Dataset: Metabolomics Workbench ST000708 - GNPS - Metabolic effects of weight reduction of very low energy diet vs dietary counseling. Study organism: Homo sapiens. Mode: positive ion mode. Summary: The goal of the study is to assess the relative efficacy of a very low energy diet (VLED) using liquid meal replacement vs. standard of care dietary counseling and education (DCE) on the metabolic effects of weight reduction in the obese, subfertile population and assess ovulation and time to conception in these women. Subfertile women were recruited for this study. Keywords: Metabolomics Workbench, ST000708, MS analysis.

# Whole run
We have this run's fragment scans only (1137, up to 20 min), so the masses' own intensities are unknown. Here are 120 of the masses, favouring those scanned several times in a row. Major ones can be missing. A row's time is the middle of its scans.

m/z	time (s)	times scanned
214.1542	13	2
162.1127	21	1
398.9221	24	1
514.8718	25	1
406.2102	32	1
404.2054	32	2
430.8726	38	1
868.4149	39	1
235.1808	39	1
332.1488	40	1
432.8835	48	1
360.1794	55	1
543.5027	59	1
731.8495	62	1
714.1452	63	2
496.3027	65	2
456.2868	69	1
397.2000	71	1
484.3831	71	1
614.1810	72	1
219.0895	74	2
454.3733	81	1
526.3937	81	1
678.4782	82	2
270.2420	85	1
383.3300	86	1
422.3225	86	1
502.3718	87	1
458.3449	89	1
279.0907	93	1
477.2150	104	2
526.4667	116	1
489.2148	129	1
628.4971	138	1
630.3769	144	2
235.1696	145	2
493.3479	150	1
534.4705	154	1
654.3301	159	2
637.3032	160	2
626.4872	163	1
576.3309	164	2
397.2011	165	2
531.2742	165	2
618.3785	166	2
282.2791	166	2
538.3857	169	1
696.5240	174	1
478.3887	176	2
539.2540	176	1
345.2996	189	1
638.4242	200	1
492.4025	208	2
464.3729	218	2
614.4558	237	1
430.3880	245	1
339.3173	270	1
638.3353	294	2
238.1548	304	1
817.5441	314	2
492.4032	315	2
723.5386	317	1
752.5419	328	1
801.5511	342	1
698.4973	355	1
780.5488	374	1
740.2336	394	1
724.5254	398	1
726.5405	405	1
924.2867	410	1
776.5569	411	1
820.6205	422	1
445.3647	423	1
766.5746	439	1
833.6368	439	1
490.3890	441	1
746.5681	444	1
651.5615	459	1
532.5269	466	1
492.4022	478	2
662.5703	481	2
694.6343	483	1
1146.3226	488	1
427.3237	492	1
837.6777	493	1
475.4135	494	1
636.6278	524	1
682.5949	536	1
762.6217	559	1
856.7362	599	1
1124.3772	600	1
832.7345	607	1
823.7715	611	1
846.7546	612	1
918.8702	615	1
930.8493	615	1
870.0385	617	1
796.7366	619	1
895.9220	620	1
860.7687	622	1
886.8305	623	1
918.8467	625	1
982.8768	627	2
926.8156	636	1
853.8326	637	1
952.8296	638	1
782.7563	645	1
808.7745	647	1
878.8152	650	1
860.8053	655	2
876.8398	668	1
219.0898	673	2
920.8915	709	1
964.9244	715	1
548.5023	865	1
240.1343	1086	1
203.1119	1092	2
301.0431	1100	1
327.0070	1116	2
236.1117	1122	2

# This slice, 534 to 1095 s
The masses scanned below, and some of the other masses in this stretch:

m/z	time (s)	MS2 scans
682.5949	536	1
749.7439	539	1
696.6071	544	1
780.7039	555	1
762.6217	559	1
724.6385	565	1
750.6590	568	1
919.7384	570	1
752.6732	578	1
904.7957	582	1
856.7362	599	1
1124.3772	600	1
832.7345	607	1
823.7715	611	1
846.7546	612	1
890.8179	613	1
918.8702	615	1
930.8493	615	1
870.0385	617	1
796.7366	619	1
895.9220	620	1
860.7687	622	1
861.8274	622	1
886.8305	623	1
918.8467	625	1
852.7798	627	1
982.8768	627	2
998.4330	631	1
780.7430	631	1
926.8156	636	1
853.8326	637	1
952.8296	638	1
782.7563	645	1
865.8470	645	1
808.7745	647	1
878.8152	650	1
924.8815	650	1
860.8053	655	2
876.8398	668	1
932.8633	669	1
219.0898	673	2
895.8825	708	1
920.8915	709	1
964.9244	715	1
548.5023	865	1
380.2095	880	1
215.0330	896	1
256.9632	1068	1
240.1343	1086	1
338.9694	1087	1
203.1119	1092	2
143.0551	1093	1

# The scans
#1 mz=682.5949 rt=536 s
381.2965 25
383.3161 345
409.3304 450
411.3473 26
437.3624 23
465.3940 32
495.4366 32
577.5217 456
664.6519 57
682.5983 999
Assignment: Ion formula C41H80NO6+; adduct and structure open. Likely class: Glycerolipids.
Assigned peaks:
  m/z 682.5983 C41H80NO6+ precursor
  m/z 577.5217 C40H67NO+•
  m/z 465.3940 C29H53O4+
  m/z 437.3624 C27H49O4+
  m/z 411.3473 C25H47O4+
  m/z 409.3304 C25H45O4+
  m/z 383.3161 C23H43O4+

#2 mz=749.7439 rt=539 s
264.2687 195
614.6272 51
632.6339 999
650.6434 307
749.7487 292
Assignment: Lipid Cer 48:2;O2 (C48H93NO3, [M+NH4]+); chains and positions are not fixed.
Assigned peaks:
  m/z 749.7487 C48H97N2O3+ precursor
  m/z 650.6434 C42H84NO3+ (C6H13N lost)
  m/z 632.6339 C42H82NO2+ (C6H15NO lost)
  m/z 264.2687 C18H34N+

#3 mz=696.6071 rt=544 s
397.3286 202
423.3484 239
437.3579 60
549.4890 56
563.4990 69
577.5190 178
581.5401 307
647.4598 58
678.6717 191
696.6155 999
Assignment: Best ion formula, uncertain: C42H82NO6+. Likely class: Glycerolipids.
Assigned peaks:
  m/z 696.6155 C42H82NO6+ precursor
  m/z 577.5190 C37H69O4+ (C5H13NO2 lost)
  m/z 549.4890 C35H65O4+ (C7H17NO2 lost)
  m/z 423.3484 C26H47O4+
  m/z 397.3286 C24H45O4+

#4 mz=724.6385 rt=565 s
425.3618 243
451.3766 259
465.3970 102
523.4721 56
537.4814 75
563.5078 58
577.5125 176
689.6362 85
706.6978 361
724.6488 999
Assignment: Best ion formula, uncertain: C44H86NO6+. This scan alone may not settle the call.

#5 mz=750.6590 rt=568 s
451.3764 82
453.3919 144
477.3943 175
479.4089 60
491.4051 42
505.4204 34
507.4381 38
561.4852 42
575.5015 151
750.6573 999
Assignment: Ion formula C46H88NO6+; adduct and structure open. Likely class: Glycerolipids.
Assigned peaks:
  m/z 750.6573 C46H88NO6+ precursor
  m/z 575.5015 C37H67O4+ (C9H21NO2 lost)
  m/z 561.4852 C36H65O4+ (C10H23NO2 lost)
  m/z 507.4381 C32H59O4+
  m/z 479.4089 C30H55O4+
  m/z 477.3943 C30H53O4+
  m/z 453.3919 C28H53O4+
  m/z 451.3764 C28H51O4+

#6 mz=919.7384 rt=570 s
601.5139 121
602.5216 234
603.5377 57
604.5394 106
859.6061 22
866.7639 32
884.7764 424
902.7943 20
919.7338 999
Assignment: Ion formula C57H100NaO7+; adduct and structure open. This ion alone may not settle the call.

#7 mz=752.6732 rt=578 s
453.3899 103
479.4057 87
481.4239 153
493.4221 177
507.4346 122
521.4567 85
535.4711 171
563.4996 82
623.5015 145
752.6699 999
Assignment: Ion formula C46H90NO6+; adduct and structure open. Likely class: Glycerolipids.
Assigned peaks:
  m/z 752.6699 C46H90NO6+ precursor
  m/z 563.4996 C36H67O4+ (C10H23NO2 lost)
  m/z 535.4711 C34H63O4+
  m/z 521.4567 C33H61O4+
  m/z 493.4221 C31H57O4+
  m/z 481.4239 C30H57O4+

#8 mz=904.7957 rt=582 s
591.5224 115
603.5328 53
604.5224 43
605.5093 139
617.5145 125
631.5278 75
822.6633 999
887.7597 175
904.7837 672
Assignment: Best ion formula, uncertain: C56H106NO7+. This ion alone may not settle the call.

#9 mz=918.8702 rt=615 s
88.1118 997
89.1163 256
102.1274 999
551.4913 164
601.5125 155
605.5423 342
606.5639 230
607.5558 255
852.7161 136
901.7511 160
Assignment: Small ions: 102.1274 C6H16N+, 88.1118 C5H14N+.

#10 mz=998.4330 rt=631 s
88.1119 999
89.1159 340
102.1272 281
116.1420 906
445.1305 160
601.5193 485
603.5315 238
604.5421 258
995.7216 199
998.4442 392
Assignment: Small ions: 102.1272 C6H16N+, 88.1119 C5H14N+.

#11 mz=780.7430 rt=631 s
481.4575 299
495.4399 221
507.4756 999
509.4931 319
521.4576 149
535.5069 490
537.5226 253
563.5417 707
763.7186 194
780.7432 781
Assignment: Ion C49H98NO5+, likely [M+NH4]+ of C49H94O5; structure open. Likely class: Glycerolipids.
Assigned peaks:
  m/z 780.7432 C49H98NO5+ precursor
  m/z 763.7186 C49H95O5+ (NH3 lost)
  m/z 563.5417 C37H71O3+
  m/z 537.5226 C35H69O3+
  m/z 535.5069 C35H67O3+
  m/z 509.4931 C33H65O3+
  m/z 507.4756 C33H63O3+
  m/z 495.4399 C31H59O4+

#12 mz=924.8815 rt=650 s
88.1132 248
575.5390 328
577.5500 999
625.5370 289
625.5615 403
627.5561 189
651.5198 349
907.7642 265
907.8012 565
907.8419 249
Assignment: Best ion formula, uncertain: C58H116NO6+. What was isolated is the M+2 isotope of that ion.

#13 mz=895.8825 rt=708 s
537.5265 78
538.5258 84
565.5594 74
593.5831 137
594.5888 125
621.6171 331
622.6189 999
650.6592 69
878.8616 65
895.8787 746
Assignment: Best ion formula, uncertain: C57H116NO5+. What was isolated is the M+1 isotope of that ion.

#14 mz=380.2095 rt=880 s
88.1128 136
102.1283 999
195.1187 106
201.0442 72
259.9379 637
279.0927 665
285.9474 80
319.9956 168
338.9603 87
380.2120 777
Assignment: Small ions: 102.1283 C6H16N+, 88.1128 C5H14N+.

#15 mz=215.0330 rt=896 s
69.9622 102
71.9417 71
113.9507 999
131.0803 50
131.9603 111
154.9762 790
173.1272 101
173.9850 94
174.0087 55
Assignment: Likely inorganic or metal-containing ion.

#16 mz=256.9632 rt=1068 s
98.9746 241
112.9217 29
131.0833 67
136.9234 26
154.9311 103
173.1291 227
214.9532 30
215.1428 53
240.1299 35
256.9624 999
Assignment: Likely inorganic or metal-containing ion.

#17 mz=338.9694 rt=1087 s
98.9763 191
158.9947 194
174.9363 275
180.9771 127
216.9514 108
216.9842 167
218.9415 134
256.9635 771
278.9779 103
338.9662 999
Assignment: Likely inorganic or metal-containing ion.

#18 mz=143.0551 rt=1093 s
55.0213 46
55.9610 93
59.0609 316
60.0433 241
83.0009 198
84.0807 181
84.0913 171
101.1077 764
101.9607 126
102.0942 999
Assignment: Small ions: 59.0609 C2H7N2+.

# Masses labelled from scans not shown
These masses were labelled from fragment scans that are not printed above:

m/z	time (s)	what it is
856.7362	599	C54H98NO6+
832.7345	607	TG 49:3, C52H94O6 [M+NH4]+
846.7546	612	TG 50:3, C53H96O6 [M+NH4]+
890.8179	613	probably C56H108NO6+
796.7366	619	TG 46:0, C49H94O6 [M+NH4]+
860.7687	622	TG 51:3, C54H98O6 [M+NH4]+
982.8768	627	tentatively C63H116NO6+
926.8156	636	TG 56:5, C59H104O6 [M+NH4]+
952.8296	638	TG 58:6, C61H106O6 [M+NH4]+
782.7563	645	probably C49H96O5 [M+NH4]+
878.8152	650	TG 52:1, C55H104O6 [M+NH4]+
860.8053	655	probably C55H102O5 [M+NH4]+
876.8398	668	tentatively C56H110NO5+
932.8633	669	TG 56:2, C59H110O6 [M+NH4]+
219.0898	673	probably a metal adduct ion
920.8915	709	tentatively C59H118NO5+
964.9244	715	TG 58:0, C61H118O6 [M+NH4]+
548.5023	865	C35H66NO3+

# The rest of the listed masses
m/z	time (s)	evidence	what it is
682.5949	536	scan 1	C41H80NO6+
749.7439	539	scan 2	Cer 48:2;O2, C48H93NO3 [M+NH4]+
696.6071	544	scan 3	tentatively C42H82NO6+
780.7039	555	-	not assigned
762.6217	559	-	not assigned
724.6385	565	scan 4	tentatively C44H86NO6+
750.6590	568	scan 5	C46H88NO6+
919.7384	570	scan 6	probably C57H100NaO7+
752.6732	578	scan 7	C46H90NO6+
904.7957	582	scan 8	tentatively C56H106NO7+
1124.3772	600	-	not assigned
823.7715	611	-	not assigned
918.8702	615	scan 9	not assigned
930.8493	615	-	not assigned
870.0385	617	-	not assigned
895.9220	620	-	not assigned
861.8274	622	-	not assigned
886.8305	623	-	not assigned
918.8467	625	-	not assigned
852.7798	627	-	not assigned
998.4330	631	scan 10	not assigned
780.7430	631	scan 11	probably C49H94O5 [M+NH4]+
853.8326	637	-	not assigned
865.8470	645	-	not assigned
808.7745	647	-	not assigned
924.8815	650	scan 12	perhaps an isotope peak of C58H116NO6+
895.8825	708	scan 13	perhaps an isotope peak of C57H116NO5+
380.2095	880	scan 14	not assigned
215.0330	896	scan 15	probably an inorganic or metal-containing ion
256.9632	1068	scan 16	probably an inorganic or metal-containing ion
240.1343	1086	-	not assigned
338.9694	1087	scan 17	probably an inorganic or metal-containing ion
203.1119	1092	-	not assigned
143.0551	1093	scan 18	not assigned